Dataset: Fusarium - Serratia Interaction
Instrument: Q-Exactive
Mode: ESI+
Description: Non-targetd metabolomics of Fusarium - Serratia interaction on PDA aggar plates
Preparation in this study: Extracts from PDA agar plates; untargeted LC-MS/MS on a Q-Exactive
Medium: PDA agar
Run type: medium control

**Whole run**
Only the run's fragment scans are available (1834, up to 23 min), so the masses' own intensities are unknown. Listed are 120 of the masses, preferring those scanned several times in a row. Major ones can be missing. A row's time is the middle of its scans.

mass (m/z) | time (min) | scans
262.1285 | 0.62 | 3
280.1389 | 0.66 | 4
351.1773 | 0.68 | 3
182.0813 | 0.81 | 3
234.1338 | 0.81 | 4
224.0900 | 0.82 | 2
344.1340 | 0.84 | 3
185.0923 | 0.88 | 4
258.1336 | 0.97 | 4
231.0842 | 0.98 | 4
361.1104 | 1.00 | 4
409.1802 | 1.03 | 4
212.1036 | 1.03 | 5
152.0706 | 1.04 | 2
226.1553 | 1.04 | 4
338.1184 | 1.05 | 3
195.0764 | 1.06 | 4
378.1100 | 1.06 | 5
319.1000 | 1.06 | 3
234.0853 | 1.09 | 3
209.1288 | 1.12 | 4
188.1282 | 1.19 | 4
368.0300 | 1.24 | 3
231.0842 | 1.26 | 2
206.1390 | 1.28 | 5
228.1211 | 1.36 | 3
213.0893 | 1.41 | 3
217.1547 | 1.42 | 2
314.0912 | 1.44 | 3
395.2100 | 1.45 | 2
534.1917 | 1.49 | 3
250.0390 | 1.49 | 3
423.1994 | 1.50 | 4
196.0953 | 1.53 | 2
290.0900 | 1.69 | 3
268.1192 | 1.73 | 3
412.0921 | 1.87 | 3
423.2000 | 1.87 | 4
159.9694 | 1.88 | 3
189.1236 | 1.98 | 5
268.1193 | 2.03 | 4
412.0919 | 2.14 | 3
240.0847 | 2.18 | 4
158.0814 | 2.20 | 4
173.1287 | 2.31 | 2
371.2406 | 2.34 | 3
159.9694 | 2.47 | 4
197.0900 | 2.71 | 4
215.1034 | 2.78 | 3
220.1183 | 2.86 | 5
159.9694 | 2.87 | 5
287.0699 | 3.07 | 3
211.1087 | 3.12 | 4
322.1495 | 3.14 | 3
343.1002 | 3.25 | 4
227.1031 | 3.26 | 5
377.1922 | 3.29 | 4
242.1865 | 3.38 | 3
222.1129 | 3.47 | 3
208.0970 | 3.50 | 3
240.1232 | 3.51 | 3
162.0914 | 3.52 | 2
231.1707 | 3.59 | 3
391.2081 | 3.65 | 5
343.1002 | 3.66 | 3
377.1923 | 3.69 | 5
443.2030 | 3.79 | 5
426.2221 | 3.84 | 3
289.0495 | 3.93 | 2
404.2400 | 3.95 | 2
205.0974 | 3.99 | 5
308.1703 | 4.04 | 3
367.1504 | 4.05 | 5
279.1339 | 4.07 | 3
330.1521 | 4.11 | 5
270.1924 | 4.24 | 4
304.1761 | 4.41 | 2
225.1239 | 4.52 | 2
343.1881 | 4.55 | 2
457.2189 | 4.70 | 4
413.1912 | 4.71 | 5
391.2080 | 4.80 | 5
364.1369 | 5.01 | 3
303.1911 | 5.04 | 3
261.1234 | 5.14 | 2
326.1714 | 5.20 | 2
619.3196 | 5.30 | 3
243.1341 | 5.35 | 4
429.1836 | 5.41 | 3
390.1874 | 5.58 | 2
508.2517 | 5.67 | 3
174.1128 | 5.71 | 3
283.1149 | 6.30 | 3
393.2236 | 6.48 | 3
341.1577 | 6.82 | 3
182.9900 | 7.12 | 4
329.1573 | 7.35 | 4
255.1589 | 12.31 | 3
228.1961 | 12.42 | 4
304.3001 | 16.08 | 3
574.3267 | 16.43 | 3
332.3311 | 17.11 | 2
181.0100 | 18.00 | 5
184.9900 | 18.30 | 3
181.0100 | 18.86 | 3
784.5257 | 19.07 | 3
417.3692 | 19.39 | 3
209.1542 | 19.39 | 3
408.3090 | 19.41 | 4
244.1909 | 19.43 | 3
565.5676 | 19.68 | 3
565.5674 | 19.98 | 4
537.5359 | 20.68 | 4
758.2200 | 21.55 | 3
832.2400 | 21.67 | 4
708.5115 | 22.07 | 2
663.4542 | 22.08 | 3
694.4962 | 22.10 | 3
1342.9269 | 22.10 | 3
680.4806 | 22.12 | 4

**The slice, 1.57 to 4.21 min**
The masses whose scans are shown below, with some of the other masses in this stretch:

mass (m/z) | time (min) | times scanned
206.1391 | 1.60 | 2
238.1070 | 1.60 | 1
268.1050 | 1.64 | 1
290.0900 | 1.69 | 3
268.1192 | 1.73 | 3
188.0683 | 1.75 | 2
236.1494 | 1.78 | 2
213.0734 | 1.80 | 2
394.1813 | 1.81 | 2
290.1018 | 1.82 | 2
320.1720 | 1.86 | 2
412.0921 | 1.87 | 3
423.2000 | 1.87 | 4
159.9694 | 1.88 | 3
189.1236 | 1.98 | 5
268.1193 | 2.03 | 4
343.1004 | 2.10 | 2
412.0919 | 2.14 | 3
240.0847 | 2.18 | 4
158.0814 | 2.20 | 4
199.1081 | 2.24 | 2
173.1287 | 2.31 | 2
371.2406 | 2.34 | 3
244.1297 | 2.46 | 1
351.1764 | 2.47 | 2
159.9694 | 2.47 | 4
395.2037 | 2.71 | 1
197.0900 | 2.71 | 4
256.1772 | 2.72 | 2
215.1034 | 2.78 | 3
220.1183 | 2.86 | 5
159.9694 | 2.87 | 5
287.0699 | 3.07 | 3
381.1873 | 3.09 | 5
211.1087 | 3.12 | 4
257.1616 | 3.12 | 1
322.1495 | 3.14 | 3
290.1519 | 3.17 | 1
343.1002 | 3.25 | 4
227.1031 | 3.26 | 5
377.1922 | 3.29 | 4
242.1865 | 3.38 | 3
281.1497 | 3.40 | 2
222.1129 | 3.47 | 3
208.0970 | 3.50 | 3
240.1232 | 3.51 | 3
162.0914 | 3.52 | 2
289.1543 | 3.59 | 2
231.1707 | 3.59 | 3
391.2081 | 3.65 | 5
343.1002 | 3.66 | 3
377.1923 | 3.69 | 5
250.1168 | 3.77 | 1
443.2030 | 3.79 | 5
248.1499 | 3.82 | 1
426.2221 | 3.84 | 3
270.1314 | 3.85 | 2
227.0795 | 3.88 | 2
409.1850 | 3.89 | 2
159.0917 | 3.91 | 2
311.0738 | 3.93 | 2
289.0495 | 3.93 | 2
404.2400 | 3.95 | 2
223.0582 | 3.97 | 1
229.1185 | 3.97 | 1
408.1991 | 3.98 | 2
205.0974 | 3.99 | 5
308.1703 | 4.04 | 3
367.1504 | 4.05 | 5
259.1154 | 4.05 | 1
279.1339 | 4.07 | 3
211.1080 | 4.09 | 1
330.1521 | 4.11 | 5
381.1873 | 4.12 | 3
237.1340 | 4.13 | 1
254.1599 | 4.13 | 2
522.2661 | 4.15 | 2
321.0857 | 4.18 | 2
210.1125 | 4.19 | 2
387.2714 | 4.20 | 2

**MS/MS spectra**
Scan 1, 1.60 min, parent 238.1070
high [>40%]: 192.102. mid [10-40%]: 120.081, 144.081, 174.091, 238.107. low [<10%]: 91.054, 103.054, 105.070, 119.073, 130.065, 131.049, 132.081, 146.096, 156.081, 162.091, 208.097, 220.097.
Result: C12H16NO4+; most likely C12H15NO4 as [M+H]+. No structure assigned. (p = 0.92).
Assigned peaks: 120.081 C8H10N+; 132.081 C9H10N+; 144.081 C10H10N+; 156.081 C11H10N+; 162.091 C10H12NO+; 174.091 C11H12NO+; 192.102 C11H14NO2+; 208.097 C11H14NO3+; 220.097 C12H14NO3+; 238.107 C12H16NO4+ precursor
Candidates for C12H15NO4 [M+H]+, with the chance of each: O=CC(CO)NC(Cc1ccccc1)C(=O)O (in silico), p=0.12; none of these, p=0.88

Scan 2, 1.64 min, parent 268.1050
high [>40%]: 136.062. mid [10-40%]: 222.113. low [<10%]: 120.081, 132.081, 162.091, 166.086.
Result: C10H14N5O4+; most likely C10H13N5O4 as [M+H]+. No structure assigned. This scan alone may not settle the call. (p = 0.77).
Assigned peaks: 120.081 C8H10N+; 136.062 C5H6N5+
Candidates for C10H13N5O4 [M+H]+, with the chance of each: Adenosine, Nc1ncnc2c1ncn2C1OC(CO)C(O)C1O, p=0.11; 2-(hydroxymethyl)-5-(2-imino-1H-purin-9-yl)oxolane-3,4-diol, N=c1nc2c(c[nH]1)ncn2C1OC(CO)C(O)C1O, p=0.04; none of these, p=0.85

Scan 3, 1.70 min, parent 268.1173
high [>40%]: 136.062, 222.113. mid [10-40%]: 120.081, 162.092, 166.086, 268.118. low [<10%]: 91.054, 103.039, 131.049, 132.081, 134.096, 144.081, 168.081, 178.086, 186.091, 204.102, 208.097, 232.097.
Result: C13H18NO5+; most likely C13H17NO5 as [M+H]+. No structure assigned.

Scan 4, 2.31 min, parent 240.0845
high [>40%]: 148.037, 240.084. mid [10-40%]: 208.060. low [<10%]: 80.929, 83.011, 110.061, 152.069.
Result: Ion formula probably C9H15NNaO5+. Another ion of the same compound would help confirm this. (p = 0.71).
Assigned peaks: 83.011 C2H4NaO2+; 148.037 C6H7NNaO2+; 240.084 C9H15NNaO5+ precursor

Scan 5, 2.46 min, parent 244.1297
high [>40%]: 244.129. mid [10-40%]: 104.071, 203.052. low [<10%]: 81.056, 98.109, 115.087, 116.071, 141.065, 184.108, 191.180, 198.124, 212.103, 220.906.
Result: Ion formula probably C10H18N3O4+. Another ion of the same compound would help confirm this. (p = 0.70).
Assigned peaks: 104.071 C4H10NO2+; 115.087 C5H11N2O+; 116.071 C5H10NO2+; 141.065 C6H9N2O2+; 184.108 C8H14N3O2+; 198.124 C9H16N3O2+; 212.103 C9H14N3O3+; 244.129 C10H18N3O4+ precursor

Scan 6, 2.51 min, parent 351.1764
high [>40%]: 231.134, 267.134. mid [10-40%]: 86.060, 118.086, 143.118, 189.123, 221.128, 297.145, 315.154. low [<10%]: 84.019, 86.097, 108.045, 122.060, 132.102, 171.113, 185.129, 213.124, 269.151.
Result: C14H27N2O8+; most likely C14H26N2O8 as [M+H]+. No structure assigned. (p = 0.86). Class: Carboxylic acids and derivatives.
Assigned peaks: 86.060 C4H8NO+; 86.097 C5H12N+; 108.045 C6H6NO+; 118.086 C5H12NO2+; 143.118 C7H15N2O+; 185.129 C9H17N2O2+; 189.123 C8H17N2O3+; 221.128 C12H17N2O2+; 231.134 C10H19N2O4+; 267.134 C13H19N2O4+; 297.145 C14H21N2O5+

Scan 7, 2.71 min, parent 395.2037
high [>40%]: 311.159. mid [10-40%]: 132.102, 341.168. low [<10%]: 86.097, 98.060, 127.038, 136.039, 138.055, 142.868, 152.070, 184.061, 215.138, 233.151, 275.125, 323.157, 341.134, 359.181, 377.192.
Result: C16H31N2O9+; most likely C16H30N2O9 as [M+H]+. No structure assigned. (p = 0.84). Class: Carboxylic acids and derivatives.
Assigned peaks: 86.097 C5H12N+; 132.102 C6H14NO2+; 136.039 C7H6NO2+; 233.151 C10H21N2O4+; 311.159 C15H23N2O5+

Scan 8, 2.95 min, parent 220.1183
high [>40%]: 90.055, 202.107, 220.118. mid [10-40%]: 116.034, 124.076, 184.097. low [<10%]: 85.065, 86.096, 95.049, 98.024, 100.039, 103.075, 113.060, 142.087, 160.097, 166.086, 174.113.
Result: [M+H]+, C9H17NO5, CC(C)(CO)C(O)C(=O)NCCC(=O)O, pantothenic acid [level 2] No standard was run, so an isomer is possible.
Assigned peaks: 85.065 C5H9O+; 86.096 C5H12N+; 90.055 C3H8NO2+; 95.049 C6H7O+; 98.024 C4H4NO2+; 100.039 C4H6NO2+; 103.075 C5H11O2+ from *C(O)C(C)(C)CO; 113.060 C6H9O2+; 116.034 C4H6NO3+ from *C(=O)NCCC(=O)O; 124.076 C7H10NO+; 142.087 C7H12NO2+; 160.097 C7H14NO3+ from *CNC(=O)C(O)C(C)(C)CO; 166.086 C9H12NO2+; 174.113 C8H16NO3+; 184.097 C9H14NO3+; 202.107 C9H16NO4+; 220.118 C9H18NO5+ precursor

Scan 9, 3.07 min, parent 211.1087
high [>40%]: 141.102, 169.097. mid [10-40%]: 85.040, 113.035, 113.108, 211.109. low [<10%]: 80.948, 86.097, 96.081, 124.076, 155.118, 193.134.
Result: Composition C10H15N2O3+; not identified further. (p = 0.94). Class: Carboxylic acids and derivatives.
Assigned peaks: 85.040 C3H5N2O+; 96.081 C6H10N+; 113.035 C4H5N2O2+; 113.108 C6H13N2+; 141.102 C7H13N2O+; 169.097 C8H13N2O2+; 211.109 C10H15N2O3+ precursor
Candidates for C10H14N2O3 [M+H]+, with the chance of each: 1-acetyl-3-(2-methylpropylidene)piperazine-2,5-dione, CC(=O)N1CC(=O)NC(=CC(C)C)C1=O, p=0.11; none of these, p=0.89

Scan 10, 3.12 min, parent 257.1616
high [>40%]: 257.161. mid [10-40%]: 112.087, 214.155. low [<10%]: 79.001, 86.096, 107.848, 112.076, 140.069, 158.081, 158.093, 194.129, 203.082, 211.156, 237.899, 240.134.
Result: C11H21N4O3+; most likely C11H20N4O3 as [M+H]+. No structure assigned. (p = 0.84). Class: Carboxylic acids and derivatives.
Assigned peaks: 86.096 C5H12N+; 112.076 C6H10NO+; 112.087 C5H10N3+; 140.069 C5H8N4O+•; 158.081 C7H12NO3+; 158.093 C6H12N3O2+; 194.129 C10H16N3O+; 211.156 C10H19N4O+; 214.155 C10H20N3O2+; 240.134 C11H18N3O3+; 257.161 C11H21N4O3+ precursor

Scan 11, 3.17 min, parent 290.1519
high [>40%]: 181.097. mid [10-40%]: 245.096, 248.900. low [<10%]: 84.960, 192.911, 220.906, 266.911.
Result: Ion formula probably C12H24N3O3S+. (p = 0.62).
Assigned peaks: 181.097 C9H13N2O2+; 245.096 C10H17N2O3S+

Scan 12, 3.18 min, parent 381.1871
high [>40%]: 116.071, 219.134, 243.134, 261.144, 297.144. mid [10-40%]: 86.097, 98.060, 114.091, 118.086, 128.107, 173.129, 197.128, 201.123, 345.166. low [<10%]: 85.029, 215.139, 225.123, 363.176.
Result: C15H29N2O9+; most likely C15H28N2O9 as [M+H]+. No structure assigned. (p = 0.76).
Assigned peaks: 85.029 C4H5O2+; 86.097 C5H12N+; 98.060 C5H8NO+; 114.091 C6H12NO+; 116.071 C5H10NO2+; 118.086 C5H12NO2+; 128.107 C7H14NO+; 173.129 C8H17N2O2+; 197.128 C10H17N2O2+; 201.123 C9H17N2O3+; 215.139 C10H19N2O3+; 219.134 C9H19N2O4+; 243.134 C11H19N2O4+; 261.144 C11H21N2O5+; 297.144 C14H21N2O5+; 345.166 C15H25N2O7+; 363.176 C15H27N2O8+

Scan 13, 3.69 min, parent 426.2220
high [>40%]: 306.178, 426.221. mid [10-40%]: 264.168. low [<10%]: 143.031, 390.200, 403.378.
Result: C18H33N3NaO7+; most likely C18H33N3O7 as [M+Na]+. No structure assigned. (p = 0.77). Class: Carboxylic acids and derivatives. Another ion of the same compound would help confirm this.
Assigned peaks: 143.031 C4H8NaO4+; 264.168 C12H23N3NaO2+; 306.178 C14H25N3NaO3+; 426.221 C18H33N3NaO7+ precursor

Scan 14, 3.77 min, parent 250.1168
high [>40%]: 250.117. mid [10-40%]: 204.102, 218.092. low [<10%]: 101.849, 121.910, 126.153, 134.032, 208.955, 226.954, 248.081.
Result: Composition C10H17N3NaO3+; not identified further. Another ion of the same compound would help confirm this.

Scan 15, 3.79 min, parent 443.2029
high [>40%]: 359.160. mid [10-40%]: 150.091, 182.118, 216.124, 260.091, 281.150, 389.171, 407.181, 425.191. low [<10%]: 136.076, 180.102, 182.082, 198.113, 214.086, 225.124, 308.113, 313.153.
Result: Ion formula probably C20H31N2O9+. (p = 0.53).
Assigned peaks: 136.076 C8H10NO+; 150.091 C9H12NO+; 180.102 C10H14NO2+; 182.082 C9H12NO3+; 182.118 C10H16NO2+; 198.113 C10H16NO3+; 216.124 C10H18NO4+; 281.150 C14H21N2O4+; 359.160 C19H23N2O5+; 389.171 C20H25N2O6+; 407.181 C20H27N2O7+; 425.191 C20H29N2O8+

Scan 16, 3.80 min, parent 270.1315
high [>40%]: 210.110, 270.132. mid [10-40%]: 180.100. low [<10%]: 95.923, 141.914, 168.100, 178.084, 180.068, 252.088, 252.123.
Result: Ion formula probably C11H21NNaO5+. (p = 0.68).
Assigned peaks: 168.100 C7H15NNaO2+; 178.084 C8H13NNaO2+; 180.100 C8H15NNaO2+; 210.110 C9H17NNaO3+; 270.132 C11H21NNaO5+ precursor

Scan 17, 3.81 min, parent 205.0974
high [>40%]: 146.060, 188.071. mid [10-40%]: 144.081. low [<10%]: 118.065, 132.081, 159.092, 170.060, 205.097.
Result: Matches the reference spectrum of Tryptophan. Formula C11H12N2O2, ion [M+H]+, structure NC(Cc1c[nH]c2ccccc12)C(=O)O. Could also be O=C(O)CNCc1c[nH]c2ccccc12. (Organoheterocyclic compounds > Indoles and derivatives).
Assigned peaks: 118.065 C8H8N+; 132.081 C9H10N+; 144.081 C10H10N+; 146.060 C9H8NO+; 159.092 C10H11N2+; 170.060 C11H8NO+; 188.071 C11H10NO2+; 205.097 C11H13N2O2+ precursor

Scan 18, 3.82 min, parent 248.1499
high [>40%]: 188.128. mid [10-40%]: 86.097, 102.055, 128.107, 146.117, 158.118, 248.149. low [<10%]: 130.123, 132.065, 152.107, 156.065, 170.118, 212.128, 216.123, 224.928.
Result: C11H22NO5+; most likely C11H21NO5 as [M+H]+. No structure assigned. (p = 0.86). Class: Carboxylic acids and derivatives.
Assigned peaks: 86.097 C5H12N+; 102.055 C4H8NO2+; 128.107 C7H14NO+; 146.117 C7H16NO2+; 158.118 C8H16NO2+; 170.118 C9H16NO2+; 188.128 C9H18NO3+; 212.128 C11H18NO3+; 248.149 C11H22NO5+ precursor

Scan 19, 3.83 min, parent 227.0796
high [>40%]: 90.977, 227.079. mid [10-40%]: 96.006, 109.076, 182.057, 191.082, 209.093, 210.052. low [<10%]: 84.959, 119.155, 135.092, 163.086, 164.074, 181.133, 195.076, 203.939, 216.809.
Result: Composition C11H12N2NaO2+; not identified further. (p = 0.98). Class: Indoles and derivatives.
Assigned peaks: 96.006 C2H3NNaO2+; 109.076 C6H9N2+; 135.092 C8H11N2+; 163.086 C9H11N2O+; 182.057 C10H9NNaO+; 191.082 C10H11N2O2+; 210.052 C11H9NNaO2+; 227.079 C11H12N2NaO2+ precursor

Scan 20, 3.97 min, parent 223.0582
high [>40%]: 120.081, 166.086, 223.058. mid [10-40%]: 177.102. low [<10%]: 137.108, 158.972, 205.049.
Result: No confident match or formula.

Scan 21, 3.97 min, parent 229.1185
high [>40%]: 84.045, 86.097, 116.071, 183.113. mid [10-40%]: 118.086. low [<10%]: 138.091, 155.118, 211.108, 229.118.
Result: Level 3: C10H16N2O4 | [M+H]+ | Pyroglutamylvaline or isomer | CC(C)C(NC(=O)C1CCC(=O)N1)C(=O)O.
Assigned peaks: 84.045 C4H6NO+; 86.097 C5H12N+; 116.071 C5H10NO2+; 118.086 C5H12NO2+; 138.091 C8H12NO+; 155.118 C8H15N2O+; 183.113 C9H15N2O2+; 211.108 C10H15N2O3+; 229.118 C10H17N2O4+ precursor

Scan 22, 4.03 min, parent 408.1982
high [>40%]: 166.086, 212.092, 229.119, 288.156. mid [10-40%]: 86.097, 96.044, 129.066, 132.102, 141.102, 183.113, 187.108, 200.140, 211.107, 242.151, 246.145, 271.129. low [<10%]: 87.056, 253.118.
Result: C16H30N3O9+; most likely C16H29N3O9 as [M+H]+. No structure assigned. (p = 1.00).
Assigned peaks: 86.097 C5H12N+; 87.056 C3H7N2O+; 96.044 C5H6NO+; 129.066 C5H9N2O2+; 132.102 C6H14NO2+; 141.102 C7H13N2O+; 166.086 C9H12NO2+; 183.113 C9H15N2O2+; 187.108 C8H15N2O3+; 200.140 C9H18N3O2+; 211.107 C10H15N2O3+; 212.092 C10H14NO4+; 229.119 C10H17N2O4+; 242.151 C11H20N3O3+; 246.145 C10H20N3O4+; 271.129 C12H19N2O5+; 288.156 C12H22N3O5+
Candidates for C16H29N3O9 [M+H]+, with the chance of each: CC(C)CC(NC(=O)C(N)CC(=O)NC1OC(CO)C(O)C(O)C1O)C(=O)O (in silico), p=0.11; CCC(C)C(NC(=O)C(N)CC(=O)NC1OC(CO)C(O)C(O)C1O)C(=O)O (in silico), p=0.04; none of these, p=0.85

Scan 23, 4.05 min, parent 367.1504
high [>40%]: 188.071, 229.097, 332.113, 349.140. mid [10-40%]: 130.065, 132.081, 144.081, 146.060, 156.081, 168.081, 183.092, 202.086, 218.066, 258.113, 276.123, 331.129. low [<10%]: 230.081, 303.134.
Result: Tentative: 1-beta-D-Glucopyranosyl-L-tryptophan (C17H22N2O7, [M+H]+), NC(Cc1cn(C2OC(CO)C(O)C(O)C2O)c2ccccc12)C(=O)O, or a close isomer.
Assigned peaks: 130.065 C9H8N+; 132.081 C9H10N+; 144.081 C10H10N+; 146.060 C9H8NO+; 156.081 C11H10N+; 168.081 C12H10N+; 183.092 C12H11N2+; 188.071 C11H10NO2+; 202.086 C12H12NO2+; 218.066 C8H12NO6+; 229.097 C13H13N2O2+; 230.081 C13H12NO3+; 258.113 C15H16NO3+; 276.123 C15H18NO4+; 303.134 C16H19N2O4+; 332.113 C17H18NO6+

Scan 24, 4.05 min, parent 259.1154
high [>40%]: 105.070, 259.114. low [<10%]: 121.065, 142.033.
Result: C10H20NaO6+; most likely C10H20O6 as [M+Na]+. No structure assigned. Another ion of the same compound would help confirm this. (p = 0.91).
Assigned peaks: 105.070 C8H9+; 259.114 C10H20NaO6+ precursor

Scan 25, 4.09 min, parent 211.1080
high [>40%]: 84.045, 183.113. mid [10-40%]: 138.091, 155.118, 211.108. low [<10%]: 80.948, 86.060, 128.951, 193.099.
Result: Composition C10H15N2O3+; not identified further. (p = 0.99). Class: Carboxylic acids and derivatives.
Assigned peaks: 84.045 C4H6NO+; 86.060 C4H8NO+; 138.091 C8H12NO+; 155.118 C8H15N2O+; 183.113 C9H15N2O2+; 211.108 C10H15N2O3+ precursor

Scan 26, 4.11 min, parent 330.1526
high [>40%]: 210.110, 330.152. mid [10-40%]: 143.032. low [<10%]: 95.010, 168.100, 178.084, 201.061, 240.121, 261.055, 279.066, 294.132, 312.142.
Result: C13H25NNaO7+; most likely C13H25NO7 as [M+Na]+. No structure assigned. (p = 0.98).
Assigned peaks: 143.032 C4H8NaO4+; 168.100 C7H15NNaO2+; 178.084 C8H13NNaO2+; 210.110 C9H17NNaO3+; 240.121 C10H19NNaO4+; 330.152 C13H25NNaO7+ precursor

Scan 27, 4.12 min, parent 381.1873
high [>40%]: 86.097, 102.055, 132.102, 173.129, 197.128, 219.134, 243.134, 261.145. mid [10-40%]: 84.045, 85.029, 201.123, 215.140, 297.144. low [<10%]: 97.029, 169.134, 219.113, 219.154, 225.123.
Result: C15H29N2O9+; most likely C15H28N2O9 as [M+H]+. No structure assigned. (p = 0.89). Class: Carboxylic acids and derivatives.
Assigned peaks: 84.045 C4H6NO+; 85.029 C4H5O2+; 86.097 C5H12N+; 102.055 C4H8NO2+; 132.102 C6H14NO2+; 169.134 C9H17N2O+; 173.129 C8H17N2O2+; 197.128 C10H17N2O2+; 201.123 C9H17N2O3+; 215.140 C10H19N2O3+; 219.134 C9H19N2O4+; 243.134 C11H19N2O4+; 261.145 C11H21N2O5+; 297.144 C14H21N2O5+

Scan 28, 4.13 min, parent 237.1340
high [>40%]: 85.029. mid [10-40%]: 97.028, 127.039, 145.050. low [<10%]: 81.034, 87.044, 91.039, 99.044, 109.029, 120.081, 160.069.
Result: Appears at about the same time as scan 24, and the two masses fit one molecule, C10H20O6, as [M+Na]+ there and [M+H]+ here. The ion is then C10H21O6+.
Assigned peaks: 85.029 C4H5O2+; 91.039 C3H7O3+; 97.028 C5H5O2+; 99.044 C5H7O2+; 109.029 C6H5O2+; 127.039 C6H7O3+
Candidates for C10H20O6 [M+H]+, with the chance of each: Butyl-a-glucopyranoside, CCCCOC1OC(CO)C(O)C(O)C1O, p=0.11; 2-butan-2-yloxy-6-(hydroxymethyl)oxane-3,4,5-triol, CCC(C)OC1OC(CO)C(O)C(O)C1O, p=0.05; 2-(hydroxymethyl)-6-(2-methylpropoxy)oxane-3,4,5-triol, CC(C)COC1OC(CO)C(O)C(O)C1O, p=0.05; none of these, p=0.79

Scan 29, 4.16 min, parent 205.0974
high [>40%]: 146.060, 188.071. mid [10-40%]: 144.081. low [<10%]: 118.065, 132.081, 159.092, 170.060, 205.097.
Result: Tryptophan, C11H12N2O2, [M+H]+, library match (level 2). SMILES C(=O)(O)C(N)Cc1c[nH]c2ccccc12 The isomer O=C(O)CNCc1c[nH]c2ccccc12 fits about as well. Class: Indoles and derivatives.
Assigned peaks: 118.065 C8H8N+; 132.081 C9H10N+; 144.081 C10H10N+; 146.060 C9H8NO+; 159.092 C10H11N2+; 170.060 C11H8NO+; 188.071 C11H10NO2+; 205.097 C11H13N2O2+ precursor

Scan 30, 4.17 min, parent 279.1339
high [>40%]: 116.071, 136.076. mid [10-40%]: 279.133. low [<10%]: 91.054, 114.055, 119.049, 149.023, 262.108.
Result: tyrosyl-proline, C14H18N2O4, [M+H]+, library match (level 2). SMILES NC(Cc1ccc(O)cc1)C(=O)N1CCCC1C(=O)O A positional isomer or stereoisomer could give the same spectrum.
Assigned peaks: 91.054 C7H7+ benzyl/tropylium; 114.055 C5H8NO2+ from *N1CCCC1C(=O)O; 116.071 C5H10NO2+ from *N1CCCC1C(=O)O; 119.049 C8H7O+; 136.076 C8H10NO+ tyrosine immonium; 262.108 C14H16NO4+; 279.133 C14H19N2O4+ precursor

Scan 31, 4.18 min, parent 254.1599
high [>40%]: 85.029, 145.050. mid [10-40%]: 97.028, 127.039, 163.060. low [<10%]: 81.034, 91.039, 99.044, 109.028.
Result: C10H24NO6+; most likely C10H20O6 as [M+NH4]+. No structure assigned. (p = 0.99).
Assigned peaks: 85.029 C4H5O2+; 91.039 C3H7O3+; 97.028 C5H5O2+; 99.044 C5H7O2+; 109.028 C6H5O2+; 127.039 C6H7O3+
Candidates for C10H20O6 [M+NH4]+, with the chance of each: Butyl-a-glucopyranoside, CCCCOC1OC(CO)C(O)C(O)C1O, p=0.15; 2-butan-2-yloxy-6-(hydroxymethyl)oxane-3,4,5-triol, CCC(C)OC1OC(CO)C(O)C(O)C1O, p=0.09; 2-(hydroxymethyl)-6-(2-methylpropoxy)oxane-3,4,5-triol, CC(C)COC1OC(CO)C(O)C(O)C1O, p=0.07; n-butyl-beta-d-fructopyranoside, CCCCOC1(CO)OCC(O)C(O)C1O, p=0.03; none of these, p=0.66

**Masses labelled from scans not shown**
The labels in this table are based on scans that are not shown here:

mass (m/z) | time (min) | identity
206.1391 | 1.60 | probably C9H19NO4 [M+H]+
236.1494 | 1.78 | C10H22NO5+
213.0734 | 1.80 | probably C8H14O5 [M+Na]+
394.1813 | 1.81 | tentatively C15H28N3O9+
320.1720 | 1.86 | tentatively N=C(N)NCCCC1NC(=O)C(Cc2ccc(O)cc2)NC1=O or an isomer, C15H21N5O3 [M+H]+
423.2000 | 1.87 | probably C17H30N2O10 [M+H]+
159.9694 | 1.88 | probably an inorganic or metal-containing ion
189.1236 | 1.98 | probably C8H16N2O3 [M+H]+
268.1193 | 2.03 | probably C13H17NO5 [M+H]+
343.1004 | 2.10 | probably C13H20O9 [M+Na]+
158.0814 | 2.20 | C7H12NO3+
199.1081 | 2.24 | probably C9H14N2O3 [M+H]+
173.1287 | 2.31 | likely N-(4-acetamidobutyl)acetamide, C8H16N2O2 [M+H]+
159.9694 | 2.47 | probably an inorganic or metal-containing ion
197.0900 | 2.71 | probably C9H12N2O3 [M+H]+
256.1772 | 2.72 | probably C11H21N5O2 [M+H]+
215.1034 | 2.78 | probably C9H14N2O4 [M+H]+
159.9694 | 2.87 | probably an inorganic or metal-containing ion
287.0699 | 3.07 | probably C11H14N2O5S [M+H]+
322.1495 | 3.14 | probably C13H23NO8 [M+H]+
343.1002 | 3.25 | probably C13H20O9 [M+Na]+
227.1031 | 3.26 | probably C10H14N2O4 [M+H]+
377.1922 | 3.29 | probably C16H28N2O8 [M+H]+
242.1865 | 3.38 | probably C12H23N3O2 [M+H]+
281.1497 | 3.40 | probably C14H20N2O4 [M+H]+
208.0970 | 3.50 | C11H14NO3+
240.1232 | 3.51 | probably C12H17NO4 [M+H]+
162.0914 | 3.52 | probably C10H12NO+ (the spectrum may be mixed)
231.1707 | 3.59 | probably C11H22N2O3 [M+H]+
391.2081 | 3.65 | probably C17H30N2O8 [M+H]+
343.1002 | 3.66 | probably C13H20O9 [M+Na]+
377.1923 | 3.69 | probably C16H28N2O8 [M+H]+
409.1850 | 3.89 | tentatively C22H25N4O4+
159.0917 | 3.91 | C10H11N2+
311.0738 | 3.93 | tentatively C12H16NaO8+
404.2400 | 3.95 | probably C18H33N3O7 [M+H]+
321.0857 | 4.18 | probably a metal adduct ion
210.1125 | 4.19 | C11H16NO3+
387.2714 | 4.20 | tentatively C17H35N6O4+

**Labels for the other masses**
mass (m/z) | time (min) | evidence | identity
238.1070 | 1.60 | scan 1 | probably C12H15NO4 [M+H]+
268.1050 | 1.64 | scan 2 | probably C10H13N5O4 [M+H]+
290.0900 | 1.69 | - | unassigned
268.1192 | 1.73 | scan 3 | probably C13H17NO5 [M+H]+
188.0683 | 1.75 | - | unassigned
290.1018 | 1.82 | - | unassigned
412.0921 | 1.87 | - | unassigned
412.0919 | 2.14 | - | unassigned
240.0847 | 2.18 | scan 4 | tentatively C9H15NNaO5+
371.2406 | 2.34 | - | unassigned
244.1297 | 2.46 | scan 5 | tentatively C10H18N3O4+
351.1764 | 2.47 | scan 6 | probably C14H26N2O8 [M+H]+
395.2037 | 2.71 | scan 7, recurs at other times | probably C16H30N2O9 [M+H]+ (perhaps background, or a peak's tail)
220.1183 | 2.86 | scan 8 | putatively pantothenic acid, C9H17NO5 [M+H]+
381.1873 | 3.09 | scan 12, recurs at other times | probably C15H28N2O9 [M+H]+ (perhaps background, or a peak's tail)
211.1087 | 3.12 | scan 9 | C10H15N2O3+
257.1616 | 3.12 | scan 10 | probably C11H20N4O3 [M+H]+
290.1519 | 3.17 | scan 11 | tentatively C12H24N3O3S+
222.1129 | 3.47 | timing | probably [M+H-H2O]+ of the molecule that gives 240.1232 (C12H17NO4)
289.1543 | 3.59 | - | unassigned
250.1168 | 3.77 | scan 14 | probably C10H17N3NaO3+
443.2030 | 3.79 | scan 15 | tentatively C20H31N2O9+
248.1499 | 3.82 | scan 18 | probably C11H21NO5 [M+H]+
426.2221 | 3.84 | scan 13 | probably C18H33N3O7 [M+Na]+
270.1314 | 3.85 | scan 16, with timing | probably [M+Na]+ of the molecule that gives 248.1499 (C11H21NO5)
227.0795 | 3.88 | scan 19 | C11H12N2NaO2+
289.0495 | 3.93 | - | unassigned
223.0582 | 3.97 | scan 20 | unassigned
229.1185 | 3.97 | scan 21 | tentatively Pyroglutamylvaline or an isomer, C10H16N2O4 [M+H]+
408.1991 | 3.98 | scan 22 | probably C16H29N3O9 [M+H]+
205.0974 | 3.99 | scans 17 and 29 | putatively Tryptophan or an isomer, C11H12N2O2 [M+H]+
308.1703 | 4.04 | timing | probably [M+H]+ of the molecule that gives 330.1521 (C13H25NO7)
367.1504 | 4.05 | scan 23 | tentatively 1-beta-D-Glucopyranosyl-L-tryptophan or an isomer, C17H22N2O7 [M+H]+
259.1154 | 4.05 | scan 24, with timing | probably [M+Na]+ of the molecule that gives 237.1340 (C10H20O6)
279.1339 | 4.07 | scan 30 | putatively tyrosyl-proline, C14H18N2O4 [M+H]+
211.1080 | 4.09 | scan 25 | C10H15N2O3+
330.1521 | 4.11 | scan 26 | probably C13H25NO7 [M+Na]+
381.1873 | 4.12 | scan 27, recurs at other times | probably C15H28N2O9 [M+H]+ (perhaps background, or a peak's tail)
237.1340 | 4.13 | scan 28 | probably C10H20O6 [M+H]+
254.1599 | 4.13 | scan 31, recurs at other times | probably C10H20O6 [M+NH4]+ (perhaps background, or a peak's tail)
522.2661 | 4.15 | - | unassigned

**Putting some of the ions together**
- At 3.51 min, 2 masses probably come from one molecule, C12H17NO4: 240.1232 [M+H]+ and 222.1129 [M+H-H2O]+.
- At 3.82 min, 2 masses probably come from one molecule, C11H21NO5: 248.1499 [M+H]+ and 270.1314 [M+Na]+.
- At 4.11 min, 2 masses probably come from one molecule, C13H25NO7: 330.1521 [M+Na]+ and 308.1703 [M+H]+.
- At 4.13 min, 2 masses probably come from one molecule, C10H20O6: 237.1340 [M+H]+ and 259.1154 [M+Na]+.